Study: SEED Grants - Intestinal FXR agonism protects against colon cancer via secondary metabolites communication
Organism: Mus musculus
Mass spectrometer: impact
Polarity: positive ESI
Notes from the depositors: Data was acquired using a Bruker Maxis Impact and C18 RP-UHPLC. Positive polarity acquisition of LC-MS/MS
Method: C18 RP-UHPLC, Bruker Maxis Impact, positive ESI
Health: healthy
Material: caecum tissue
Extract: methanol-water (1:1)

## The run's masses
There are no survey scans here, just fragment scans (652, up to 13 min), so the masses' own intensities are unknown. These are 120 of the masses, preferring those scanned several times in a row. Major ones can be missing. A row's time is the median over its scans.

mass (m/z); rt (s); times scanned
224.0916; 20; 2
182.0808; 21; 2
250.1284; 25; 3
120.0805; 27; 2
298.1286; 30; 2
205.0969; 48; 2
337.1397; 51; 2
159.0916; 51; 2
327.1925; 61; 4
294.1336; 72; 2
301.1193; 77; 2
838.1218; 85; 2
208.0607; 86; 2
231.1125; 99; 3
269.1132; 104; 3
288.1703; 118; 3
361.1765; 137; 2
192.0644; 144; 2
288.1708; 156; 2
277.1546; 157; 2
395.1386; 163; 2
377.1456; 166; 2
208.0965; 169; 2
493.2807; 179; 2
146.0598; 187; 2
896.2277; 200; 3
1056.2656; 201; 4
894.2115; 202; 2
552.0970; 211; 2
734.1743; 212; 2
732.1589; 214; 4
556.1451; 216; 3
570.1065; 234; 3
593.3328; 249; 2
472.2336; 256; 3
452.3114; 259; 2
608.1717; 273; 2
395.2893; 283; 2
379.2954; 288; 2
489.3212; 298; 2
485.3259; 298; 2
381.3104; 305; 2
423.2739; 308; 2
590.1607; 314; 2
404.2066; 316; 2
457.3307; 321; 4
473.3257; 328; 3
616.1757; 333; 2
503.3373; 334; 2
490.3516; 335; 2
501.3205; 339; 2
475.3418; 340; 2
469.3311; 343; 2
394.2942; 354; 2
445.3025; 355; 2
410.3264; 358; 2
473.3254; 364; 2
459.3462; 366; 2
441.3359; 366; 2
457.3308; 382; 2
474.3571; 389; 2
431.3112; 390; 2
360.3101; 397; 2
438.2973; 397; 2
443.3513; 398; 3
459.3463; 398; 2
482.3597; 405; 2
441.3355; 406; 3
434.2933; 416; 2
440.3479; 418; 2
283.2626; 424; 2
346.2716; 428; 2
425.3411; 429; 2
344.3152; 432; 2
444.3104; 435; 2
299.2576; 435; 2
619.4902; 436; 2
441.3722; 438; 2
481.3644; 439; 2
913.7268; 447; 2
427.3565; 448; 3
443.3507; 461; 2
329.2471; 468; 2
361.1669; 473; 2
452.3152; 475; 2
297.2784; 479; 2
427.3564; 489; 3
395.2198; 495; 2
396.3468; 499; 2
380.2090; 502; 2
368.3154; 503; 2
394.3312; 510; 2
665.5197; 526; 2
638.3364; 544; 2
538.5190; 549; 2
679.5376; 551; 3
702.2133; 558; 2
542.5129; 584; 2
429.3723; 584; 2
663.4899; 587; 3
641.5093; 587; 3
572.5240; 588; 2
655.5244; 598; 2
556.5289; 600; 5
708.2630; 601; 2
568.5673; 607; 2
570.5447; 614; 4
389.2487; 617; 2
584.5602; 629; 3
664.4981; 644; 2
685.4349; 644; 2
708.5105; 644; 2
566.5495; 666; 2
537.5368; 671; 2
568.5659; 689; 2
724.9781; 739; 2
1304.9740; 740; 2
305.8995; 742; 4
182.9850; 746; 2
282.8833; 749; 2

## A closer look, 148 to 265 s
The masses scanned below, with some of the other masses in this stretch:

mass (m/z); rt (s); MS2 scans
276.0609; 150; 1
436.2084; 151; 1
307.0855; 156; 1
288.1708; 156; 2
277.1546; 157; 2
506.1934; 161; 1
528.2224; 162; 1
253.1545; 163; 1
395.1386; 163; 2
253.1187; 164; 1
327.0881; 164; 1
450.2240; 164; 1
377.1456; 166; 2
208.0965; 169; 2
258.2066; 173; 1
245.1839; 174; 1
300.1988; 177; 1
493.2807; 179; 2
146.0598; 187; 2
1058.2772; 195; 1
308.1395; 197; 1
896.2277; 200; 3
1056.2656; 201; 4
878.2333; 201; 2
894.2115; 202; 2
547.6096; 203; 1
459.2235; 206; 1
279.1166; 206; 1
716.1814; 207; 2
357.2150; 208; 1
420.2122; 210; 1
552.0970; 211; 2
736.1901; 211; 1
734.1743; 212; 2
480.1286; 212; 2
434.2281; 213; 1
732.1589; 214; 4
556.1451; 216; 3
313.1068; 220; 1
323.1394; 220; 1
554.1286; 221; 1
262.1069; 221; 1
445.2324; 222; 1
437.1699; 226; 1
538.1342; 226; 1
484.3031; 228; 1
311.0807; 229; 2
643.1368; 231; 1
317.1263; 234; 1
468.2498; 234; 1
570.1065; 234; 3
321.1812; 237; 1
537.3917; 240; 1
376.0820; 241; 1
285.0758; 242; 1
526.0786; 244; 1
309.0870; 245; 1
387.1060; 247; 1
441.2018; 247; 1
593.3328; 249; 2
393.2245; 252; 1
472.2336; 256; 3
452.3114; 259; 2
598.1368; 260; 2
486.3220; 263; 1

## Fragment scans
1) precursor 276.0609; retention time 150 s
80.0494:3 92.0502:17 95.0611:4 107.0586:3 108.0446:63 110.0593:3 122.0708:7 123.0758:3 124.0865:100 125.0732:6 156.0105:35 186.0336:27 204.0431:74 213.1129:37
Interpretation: Best ion formula, uncertain: C12H10N3O5+. This scan alone may not settle the call.

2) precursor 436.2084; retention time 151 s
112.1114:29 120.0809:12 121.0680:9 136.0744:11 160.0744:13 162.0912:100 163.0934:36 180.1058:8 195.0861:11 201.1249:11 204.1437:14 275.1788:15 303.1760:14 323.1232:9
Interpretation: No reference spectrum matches. No confident formula. By mass alone: 120.0809 C8H10N+, 112.1114 C7H14N+.

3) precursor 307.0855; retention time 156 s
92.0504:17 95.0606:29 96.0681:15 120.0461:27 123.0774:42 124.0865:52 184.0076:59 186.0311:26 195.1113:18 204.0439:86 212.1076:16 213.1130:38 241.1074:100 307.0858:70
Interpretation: Tentatively Cc1cc(C)nc(NS(=O)(=O)c2ccc(NC=O)cc2)n1 (C13H14N4O3S, [M+H]+). Likely class: Benzene and substituted derivatives.
Peak formulas, by exact mass:
95.0606 C5H7N2+
124.0865 C6H10N3+ (loss of C7H5NO3S)
186.0311 C11H6O3+•
204.0439 C6H10N3O3S+ (loss of C7H5N)
213.1130 C12H13N4+ (loss of CH2O3S)
241.1074 C13H13N4O+ (loss of H2O2S)
307.0858 C13H15N4O3S+ (precursor)
Structure candidates for C13H14N4O3S [M+H]+, most likely first:
Cc1cc(C)nc(NS(=O)(=O)c2ccc(NC=O)cc2)n1 (0.69)
something else (0.31)

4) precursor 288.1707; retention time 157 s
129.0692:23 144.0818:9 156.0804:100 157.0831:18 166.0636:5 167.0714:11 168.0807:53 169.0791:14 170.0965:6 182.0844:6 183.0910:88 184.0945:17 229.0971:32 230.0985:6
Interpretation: Best ion formula, uncertain: C16H22N3O2+.
Peak formulas, by exact mass:
129.0692 C10H9+ (loss of C6H13N3O2)
156.0804 C11H10N+ (loss of C5H12N2O2)
168.0807 C12H10N+ (loss of C4H12N2O2)
170.0965 C12H12N+ (loss of C4H10N2O2)
183.0910 C12H11N2+ (loss of C4H11NO2)
229.0971 C13H13N2O2+ (loss of C3H9N)

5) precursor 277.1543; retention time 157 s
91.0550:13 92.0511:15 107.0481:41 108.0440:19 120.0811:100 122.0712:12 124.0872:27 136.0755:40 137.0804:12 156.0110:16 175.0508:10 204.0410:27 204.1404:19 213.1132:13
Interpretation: Likely formula C15H20N2O3 ([M+H]+, ion C15H21N2O3+).
Peak formulas, by exact mass:
91.0550 C7H7+ (loss of C8H14N2O3)
107.0481 C7H7O+ (loss of C8H14N2O2)
108.0440 C6H6NO+ (loss of C9H15NO2)
120.0811 C8H10N+ (loss of C7H11NO3)
136.0755 C8H10NO+ (loss of C7H11NO2)
175.0508 C9H7N2O2+ (loss of C6H14O)
Structure candidates for C15H20N2O3 [M+H]+, most likely first:
CCC(C)C1NC(=O)C(Cc2ccc(O)cc2)NC1=O (0.05)
Cyclo(Tyr-Leu), CC(C)CC1NC(=O)C(Cc2ccc(O)cc2)NC1=O (0.05)
something else (0.90)

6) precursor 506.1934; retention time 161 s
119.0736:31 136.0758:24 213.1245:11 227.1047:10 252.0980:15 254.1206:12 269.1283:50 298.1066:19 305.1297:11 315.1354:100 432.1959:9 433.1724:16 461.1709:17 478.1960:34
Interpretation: Likely formula C27H27N3O7 ([M+H]+, ion C27H28N3O7+). This scan alone may not settle the call.
Peak formulas, by exact mass:
119.0736 C8H9N+•
136.0758 C8H10NO+
252.0980 C11H14N3O4+
269.1283 C16H17N2O2+
298.1066 C17H16NO4+
315.1354 C20H17N3O+•
461.1709 C26H25N2O6+ (loss of CH3NO)
478.1960 C26H28N3O6+ (loss of CO)

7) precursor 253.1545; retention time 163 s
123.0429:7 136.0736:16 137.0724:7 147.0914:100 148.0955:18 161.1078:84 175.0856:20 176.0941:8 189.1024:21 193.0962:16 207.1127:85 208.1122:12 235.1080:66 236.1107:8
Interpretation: Best ion formula, uncertain: C13H21N2O3+.
Peak formulas, by exact mass:
123.0429 C7H7O2+ (loss of C6H14N2O)
147.0914 C9H11N2+ (loss of C4H10O3)
161.1078 C10H13N2+ (loss of C3H8O3)
175.0856 C10H11N2O+
189.1024 C11H13N2O+
193.0962 C10H13N2O2+ (loss of C3H8O)
207.1127 C11H15N2O2+ (loss of C2H6O)

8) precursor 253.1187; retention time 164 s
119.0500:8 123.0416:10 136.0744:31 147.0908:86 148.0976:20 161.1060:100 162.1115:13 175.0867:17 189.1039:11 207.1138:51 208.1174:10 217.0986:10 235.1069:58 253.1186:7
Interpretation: Likely formula C12H16N2O4 ([M+H]+, ion C12H17N2O4+). This scan alone may not settle the call.
Peak formulas, by exact mass:
136.0744 C8H10NO+ (loss of C4H7NO3)
147.0908 C9H11N2+ (loss of C3H6O4)
161.1060 C10H13N2+ (loss of C2H4O4)
175.0867 C10H11N2O+ (loss of C2H6O3)
235.1069 C12H15N2O3+ (loss of H2O)
253.1186 C12H17N2O4+ (precursor)
Structure candidates for C12H16N2O4 [M+H]+, most likely first:
CC(N)C(=O)NC(Cc1ccc(O)cc1)C(=O)O (0.15)
H-Beta-Ala-Tyr-OH, NCCC(=O)NC(Cc1ccc(O)cc1)C(=O)O (0.05)
something else (0.80)

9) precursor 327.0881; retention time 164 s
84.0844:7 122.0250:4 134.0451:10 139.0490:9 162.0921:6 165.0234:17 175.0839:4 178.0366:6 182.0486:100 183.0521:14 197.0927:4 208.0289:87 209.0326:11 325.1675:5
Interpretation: Likely formula C11H14N6O4S ([M+H]+, ion C11H15N6O4S+).
Peak formulas, by exact mass:
139.0490 C6H7N2O2+ (loss of C5H8N4O2S)
165.0234 C6H5N4S+ (loss of C5H10N2O4)
208.0289 C7H6N5OS+ (loss of C4H9NO3)
Structure candidates for C11H14N6O4S [M+H]+, most likely first:
CSc1nc(NC(=O)NC(C(=O)O)C(C)O)c2[nH]cnc2n1 (0.50)
something else (0.50)

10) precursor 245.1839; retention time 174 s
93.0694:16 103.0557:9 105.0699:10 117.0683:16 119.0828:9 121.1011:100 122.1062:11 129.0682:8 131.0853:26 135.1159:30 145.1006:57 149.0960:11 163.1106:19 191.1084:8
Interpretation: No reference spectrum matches. No confident formula.

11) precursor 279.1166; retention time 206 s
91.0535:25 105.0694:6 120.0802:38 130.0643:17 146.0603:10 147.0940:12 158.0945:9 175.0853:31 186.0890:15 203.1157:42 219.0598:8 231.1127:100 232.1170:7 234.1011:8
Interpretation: Likely formula C14H18N2O2S ([M+H]+, ion C14H19N2O2S+). Likely class: Carboxylic acids and derivatives.
Peak formulas, by exact mass:
91.0535 C7H7+ (loss of C7H12N2O2S)
105.0694 C8H9+ (loss of C6H10N2O2S)
120.0802 C8H10N+ (loss of C6H9NO2S)
130.0643 C9H8N+ (loss of C5H11NO2S)
146.0603 C9H8NO+ (loss of C5H11NOS)
147.0940 C6H15N2S+ (loss of C8H4O2)
175.0853 C10H11N2O+ (loss of C4H8OS)
231.1127 C13H15N2O2+ (loss of CH4S)
Structure candidates for C14H18N2O2S [M+H]+, most likely first:
3-benzyl-6-(2-methylsulfanylethyl)piperazine-2,5-dione, CSCCC1NC(=O)C(Cc2ccccc2)NC1=O (in silico) (0.21)
something else (0.79)

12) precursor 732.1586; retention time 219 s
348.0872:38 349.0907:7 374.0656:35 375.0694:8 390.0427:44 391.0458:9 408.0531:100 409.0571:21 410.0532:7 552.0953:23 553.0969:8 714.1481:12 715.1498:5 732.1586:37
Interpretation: Formula only (level 4): ion C27H33F3NO19+; adduct uncertain.
Peak formulas, by exact mass:
408.0531 C15H13F3NO9+
552.0953 C21H21F3NO13+ (loss of C6H12O6)
714.1481 C27H31F3NO18+ (loss of H2O)
732.1586 C27H33F3NO19+ (precursor)

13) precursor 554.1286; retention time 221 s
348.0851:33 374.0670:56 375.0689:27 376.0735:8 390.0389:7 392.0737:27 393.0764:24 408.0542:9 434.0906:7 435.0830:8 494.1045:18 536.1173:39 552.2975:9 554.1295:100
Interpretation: C20H21FN7O11+ fits the precursor's mass; [M+H]+ of C20H20FN7O11. Structure not assigned.
Peak formulas, by exact mass:
348.0851 C13H11FN7O4+
392.0737 C14H11FN7O6+ (loss of C6H10O5)
393.0764 C14H13N6O8+ (loss of C6H8FNO3)
434.0906 C12H16N7O11+ (loss of C8H5F)
494.1045 C18H17FN7O9+ (loss of C2H4O2)
536.1173 C20H19FN7O10+ (loss of H2O)
554.1295 C20H21FN7O11+ (precursor)

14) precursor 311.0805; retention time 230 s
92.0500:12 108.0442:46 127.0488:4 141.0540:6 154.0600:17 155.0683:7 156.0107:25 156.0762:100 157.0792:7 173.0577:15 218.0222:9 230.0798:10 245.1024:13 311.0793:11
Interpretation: [M+H]+ of C12H14N4O4S, probably Sulfadimethoxine, COc1cc(NS(=O)(=O)c2ccc(N)cc2)nc(OC)n1. Likely class: Benzene and substituted derivatives.
Peak formulas, by exact mass:
92.0500 C6H6N+ (*c1ccc(N)cc1)
108.0442 C6H6NO+
141.0540 C7H9O3+ (loss of C5H6N4OS)
154.0600 C6H8N3O2+ (*Nc1cc(OC)nc(OC)n1)
156.0107 C6H6NO2S+ (*S(=O)(=O)c1ccc(N)cc1)
156.0762 C6H10N3O2+ (*Nc1cc(OC)nc(OC)n1)
173.0577 C9H7N3O+•
218.0222 C6H8N3O4S+ (*S(=O)(=O)Nc1cc(OC)nc(OC)n1)
245.1024 C12H13N4O2+ (loss of H2O2S)
311.0793 C12H15N4O4S+ (precursor)
Structure candidates for C12H14N4O4S [M+H]+, most likely first:
Sulfadimethoxine, COc1cc(NS(=O)(=O)c2ccc(N)cc2)nc(OC)n1 (0.78)
sulphamoprine, COc1cc(OC)nc(NS(=O)(=O)c2ccc(N)cc2)n1 (0.09)
Sulfadoxine, COc1ncnc(NS(=O)(=O)c2ccc(N)cc2)c1OC (0.05)
something else (0.08)

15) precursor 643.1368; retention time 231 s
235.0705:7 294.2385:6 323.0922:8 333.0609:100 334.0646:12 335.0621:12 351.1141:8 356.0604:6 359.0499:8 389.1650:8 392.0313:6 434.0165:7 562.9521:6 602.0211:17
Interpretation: Comes out with scan 14, and together they fit one molecule, C12H14N4O4S, as [M+H]+ there and [2M+Na]+ here. The ion is then C24H28N8NaO8S2+.

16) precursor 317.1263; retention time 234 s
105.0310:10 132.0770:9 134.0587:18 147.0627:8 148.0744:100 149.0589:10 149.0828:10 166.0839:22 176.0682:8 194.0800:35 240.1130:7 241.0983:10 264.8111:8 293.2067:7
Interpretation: Best ion formula, uncertain: C18H18N2NaO2+. This ion alone may not settle the call.
Peak formulas, by exact mass:
105.0310 C5H6NaO+
134.0587 C8H8NO+ (loss of C10H10NNaO)
148.0744 C9H10NO+ (loss of C9H8NNaO)
149.0589 C9H9O2+ (loss of C9H9N2Na)
176.0682 C8H11NNaO2+ (loss of C10H7N)
194.0800 C11H11N2Na+•

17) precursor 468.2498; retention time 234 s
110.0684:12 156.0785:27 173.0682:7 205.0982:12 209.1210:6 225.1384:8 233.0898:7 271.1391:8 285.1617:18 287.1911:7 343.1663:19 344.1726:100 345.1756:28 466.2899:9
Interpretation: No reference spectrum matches. No confident formula.

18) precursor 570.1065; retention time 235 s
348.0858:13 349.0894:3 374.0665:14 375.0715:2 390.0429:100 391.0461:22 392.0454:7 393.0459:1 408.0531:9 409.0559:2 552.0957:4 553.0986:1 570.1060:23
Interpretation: Best ion formula, uncertain: C27H24NO11S+.
Peak formulas, by exact mass:
348.0858 C20H14NO5+
374.0665 C21H12NO6+ (loss of C6H12O5S)
390.0429 C21H12NO5S+ (loss of C6H12O6)
408.0531 C21H14NO6S+ (loss of C6H10O5)
552.0957 C27H22NO10S+ (loss of H2O)
570.1060 C27H24NO11S+ (precursor)
Structure candidates for C27H23NO11S [M+H]+, most likely first:
O=C1OC2(c3ccc(O)cc3Oc3cc(O)ccc32)c2ccc(NC(=S)OCC3OC(O)C(O)C(O)C3O)cc21 (in silico) (0.10)
something else (0.90)

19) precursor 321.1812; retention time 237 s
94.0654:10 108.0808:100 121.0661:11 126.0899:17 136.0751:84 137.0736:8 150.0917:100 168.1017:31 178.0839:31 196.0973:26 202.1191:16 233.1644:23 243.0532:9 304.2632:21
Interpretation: Best ion formula, uncertain: C17H25N2O4+.
Peak formulas, by exact mass:
94.0654 C6H8N+
108.0808 C7H10N+
136.0751 C8H10NO+ (loss of C9H15NO3)
150.0917 C9H12NO+ (loss of C8H13NO3)
168.1017 C9H14NO2+ (loss of C8H11NO2)
196.0973 C10H14NO3+ (loss of C7H11NO)
233.1644 C14H21N2O+ (loss of C3H4O3)

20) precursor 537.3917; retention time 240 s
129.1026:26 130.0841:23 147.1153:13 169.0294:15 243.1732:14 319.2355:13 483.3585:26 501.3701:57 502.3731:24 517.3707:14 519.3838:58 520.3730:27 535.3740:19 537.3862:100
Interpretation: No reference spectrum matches. No confident formula. Precursor loses 2 H2O to 501.3701, 3 H2O to 483.3585. By mass alone: 129.1026 C6H13N2O+.

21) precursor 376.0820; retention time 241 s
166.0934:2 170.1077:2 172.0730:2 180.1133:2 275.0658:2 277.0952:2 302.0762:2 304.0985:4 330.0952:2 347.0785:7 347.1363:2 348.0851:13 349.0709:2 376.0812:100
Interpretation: Best ion formula, uncertain: C21H14NO6+. This scan alone may not settle the call.

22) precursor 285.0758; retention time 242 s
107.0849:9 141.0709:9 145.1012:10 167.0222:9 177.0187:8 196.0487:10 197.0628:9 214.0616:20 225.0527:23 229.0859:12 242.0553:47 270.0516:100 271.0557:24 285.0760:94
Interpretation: Likely formula C16H12O5 ([M+H]+, ion C16H13O5+).
Peak formulas, by exact mass:
177.0187 C9H5O4+ (loss of C7H8O)
214.0616 C13H10O3+•
229.0859 C14H13O3+ (loss of C2O2)
270.0516 C15H10O5+•
285.0760 C16H13O5+ (precursor)

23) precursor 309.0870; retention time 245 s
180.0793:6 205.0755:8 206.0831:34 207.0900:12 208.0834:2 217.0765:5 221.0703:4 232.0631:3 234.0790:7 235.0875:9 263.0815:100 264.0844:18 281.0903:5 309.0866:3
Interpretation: [M+H]+ of C17H12N2O4, probably Flazin, O=C(O)c1cc2c([nH]c3ccccc32)c(-c2ccc(CO)o2)n1. Likely class: Harmala alkaloids.
Peak formulas, by exact mass:
205.0755 C14H9N2+ (loss of C3H4O4)
206.0831 C14H10N2+•
217.0765 C15H9N2+ (loss of C2H4O4)
263.0815 C16H11N2O2+ (loss of CH2O2)
281.0903 C16H13N2O3+ (loss of CO)
309.0866 C17H13N2O4+ (precursor)
Structure candidates for C17H12N2O4 [M+H]+, most likely first:
Flazin, O=C(O)c1cc2c([nH]c3ccccc32)c(-c2ccc(CO)o2)n1 (0.81)
something else (0.19)

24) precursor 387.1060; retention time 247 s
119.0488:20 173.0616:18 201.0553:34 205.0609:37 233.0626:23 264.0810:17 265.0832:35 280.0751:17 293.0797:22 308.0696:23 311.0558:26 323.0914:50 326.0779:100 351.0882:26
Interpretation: [M+H]+ of C20H18O8; a weak lead is DCA-CC, COc1cc(C2Oc3c(OC)cc(C=CC(=O)O)cc3C2C(=O)O)ccc1O or something close to it. This scan alone may not settle the call.
Peak formulas, by exact mass:
119.0488 C8H7O+
293.0797 C18H13O4+ (loss of C2H6O4)
311.0558 C17H11O6+ (loss of C3H8O2)
323.0914 C19H15O5+ (loss of CH2O2 + H2O)
326.0779 C18H14O6+•
Structure candidates for C20H18O8 [M+H]+, most likely first:
DCA-CC, COc1cc(C2Oc3c(OC)cc(C=CC(=O)O)cc3C2C(=O)O)ccc1O (0.17)
COc1cc(C=C(C(=O)O)c2c(C=CC(=O)O)ccc(OC)c2O)ccc1O (0.09)
COc1cc(C=C(C(=O)O)C(=Cc2ccc(O)c(OC)c2)C(=O)O)ccc1O (0.04)
something else (0.70)

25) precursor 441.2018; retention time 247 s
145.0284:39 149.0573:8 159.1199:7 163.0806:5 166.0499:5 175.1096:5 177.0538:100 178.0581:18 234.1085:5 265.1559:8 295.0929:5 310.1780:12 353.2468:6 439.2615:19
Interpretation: Likely Diferuloyl putrescine, COc1cc(C=CC(=O)NCCCCNC(=O)C=Cc2ccc(O)c(OC)c2)ccc1O or a close isomer (C24H28N2O6, [M+H]+). Likely class: Cinnamic acids and derivatives.
Peak formulas, by exact mass:
145.0284 C9H5O2+
166.0499 C8H8NO3+
177.0538 C10H9O3+
295.0929 C13H15N2O6+ (loss of C11H14)
310.1780 C20H24NO2+ (loss of C4H5NO4)
Structure candidates for C24H28N2O6 [M+H]+, most likely first:
Diferuloyl putrescine, COc1cc(C=CC(=O)NCCCCNC(=O)C=Cc2ccc(O)c(OC)c2)ccc1O (0.47)
something else (0.53)

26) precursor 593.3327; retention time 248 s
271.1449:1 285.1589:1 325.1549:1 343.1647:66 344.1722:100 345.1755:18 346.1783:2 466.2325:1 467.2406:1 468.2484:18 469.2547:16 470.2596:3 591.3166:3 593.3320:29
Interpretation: Likely formula C33H44N4O6 ([M+H]+, ion C33H45N4O6+). Likely class: Tetrapyrroles and derivatives.
Peak formulas, by exact mass:
343.1647 C19H23N2O4+
344.1722 C19H24N2O4+•
468.2484 C26H34N3O5+ (loss of C7H11NO)
469.2547 C26H35N3O5+•
593.3320 C33H45N4O6+ (precursor)
Structure candidates for C33H44N4O6 [M+H]+, most likely first:
CCC1=C(C)C(Cc2[nH]c(C=C3N=C(CC4NC(=O)C(C)C4CC)C(C)=C3CCC(=O)O)c(CCC(=O)O)c2C)NC1=O (in silico) (0.16)
something else (0.84)

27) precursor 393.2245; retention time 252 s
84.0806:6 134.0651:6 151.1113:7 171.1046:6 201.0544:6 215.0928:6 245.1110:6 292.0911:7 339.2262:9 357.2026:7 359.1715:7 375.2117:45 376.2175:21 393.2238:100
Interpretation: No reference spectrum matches. No confident formula. Precursor loses 2 H2O to 357.2026. By mass alone: 151.1113 C10H15O+, 84.0806 C5H10N+.

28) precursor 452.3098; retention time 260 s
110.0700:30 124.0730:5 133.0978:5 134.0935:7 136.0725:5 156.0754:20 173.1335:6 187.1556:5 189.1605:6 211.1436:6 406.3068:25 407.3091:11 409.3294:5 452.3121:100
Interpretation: The ion is C24H42N3O5+. This scan alone may not settle the call.

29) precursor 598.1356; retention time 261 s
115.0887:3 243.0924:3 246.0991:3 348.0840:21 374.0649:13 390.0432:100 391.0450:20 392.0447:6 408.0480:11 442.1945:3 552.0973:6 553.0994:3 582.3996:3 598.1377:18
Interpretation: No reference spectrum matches. Candidate ion formulas, none certain: C21H32N3O13S2+ 0.14.

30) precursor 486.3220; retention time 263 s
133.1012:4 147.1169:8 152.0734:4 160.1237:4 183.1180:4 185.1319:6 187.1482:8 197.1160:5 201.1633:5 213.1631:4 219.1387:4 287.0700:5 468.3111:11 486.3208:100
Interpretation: Best ion formula, uncertain: C29H44NO5+. This scan alone may not settle the call.

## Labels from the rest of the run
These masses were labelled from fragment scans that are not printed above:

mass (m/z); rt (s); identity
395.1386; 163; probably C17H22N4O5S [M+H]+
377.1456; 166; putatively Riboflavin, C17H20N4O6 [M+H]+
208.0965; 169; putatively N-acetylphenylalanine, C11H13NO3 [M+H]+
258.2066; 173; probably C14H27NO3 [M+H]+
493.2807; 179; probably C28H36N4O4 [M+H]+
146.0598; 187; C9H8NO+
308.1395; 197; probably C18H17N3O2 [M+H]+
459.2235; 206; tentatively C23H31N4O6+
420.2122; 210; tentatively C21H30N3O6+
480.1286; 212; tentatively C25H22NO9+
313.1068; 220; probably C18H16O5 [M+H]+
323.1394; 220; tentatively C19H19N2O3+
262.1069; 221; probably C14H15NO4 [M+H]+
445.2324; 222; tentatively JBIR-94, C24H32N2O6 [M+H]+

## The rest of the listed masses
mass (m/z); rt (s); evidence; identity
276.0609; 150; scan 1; tentatively C12H10N3O5+
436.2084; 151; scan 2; unknown
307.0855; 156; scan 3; tentatively Cc1cc(C)nc(NS(=O)(=O)c2ccc(NC=O)cc2)n1, C13H14N4O3S [M+H]+
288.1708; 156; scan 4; tentatively C16H22N3O2+
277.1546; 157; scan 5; probably C15H20N2O3 [M+H]+
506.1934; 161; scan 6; probably C27H27N3O7 [M+H]+
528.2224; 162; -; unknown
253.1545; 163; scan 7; tentatively C13H21N2O3+
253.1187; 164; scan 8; probably C12H16N2O4 [M+H]+
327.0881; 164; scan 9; probably C11H14N6O4S [M+H]+
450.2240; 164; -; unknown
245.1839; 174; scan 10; unknown
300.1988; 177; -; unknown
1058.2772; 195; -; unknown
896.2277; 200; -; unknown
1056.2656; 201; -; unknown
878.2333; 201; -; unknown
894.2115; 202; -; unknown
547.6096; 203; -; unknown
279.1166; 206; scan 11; probably C14H18N2O2S [M+H]+
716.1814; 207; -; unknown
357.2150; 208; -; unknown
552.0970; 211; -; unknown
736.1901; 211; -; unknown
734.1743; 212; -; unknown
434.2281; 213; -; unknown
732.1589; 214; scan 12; C27H33F3NO19+
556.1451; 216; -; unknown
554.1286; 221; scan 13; probably C20H20FN7O11 [M+H]+
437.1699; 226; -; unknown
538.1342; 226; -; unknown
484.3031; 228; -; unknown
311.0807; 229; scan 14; likely Sulfadimethoxine, C12H14N4O4S [M+H]+, often an added standard
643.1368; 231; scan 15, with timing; probably [2M+Na]+ of the molecule that gives 311.0807 (likely Sulfadimethoxine), often an added standard
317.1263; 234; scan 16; tentatively C18H18N2NaO2+
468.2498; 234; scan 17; unknown
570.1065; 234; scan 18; tentatively C27H24NO11S+
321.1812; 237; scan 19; tentatively C17H25N2O4+
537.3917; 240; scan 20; unknown
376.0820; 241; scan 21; tentatively C21H14NO6+
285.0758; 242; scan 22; probably C16H12O5 [M+H]+
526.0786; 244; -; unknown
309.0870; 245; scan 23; likely Flazin, C17H12N2O4 [M+H]+
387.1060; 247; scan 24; tentatively DCA-CC or an isomer, C20H18O8 [M+H]+
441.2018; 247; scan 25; likely Diferuloyl putrescine or an isomer, C24H28N2O6 [M+H]+
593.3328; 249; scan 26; probably C33H44N4O6 [M+H]+
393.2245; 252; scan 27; unknown
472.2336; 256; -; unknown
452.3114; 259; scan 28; probably C24H42N3O5+
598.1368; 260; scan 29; unknown
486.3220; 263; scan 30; tentatively C29H44NO5+

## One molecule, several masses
- At 229 s, 2 masses probably come from one molecule, likely Sulfadimethoxine (C12H14N4O4S), often an added standard: 311.0807 [M+H]+ and 643.1368 [2M+Na]+.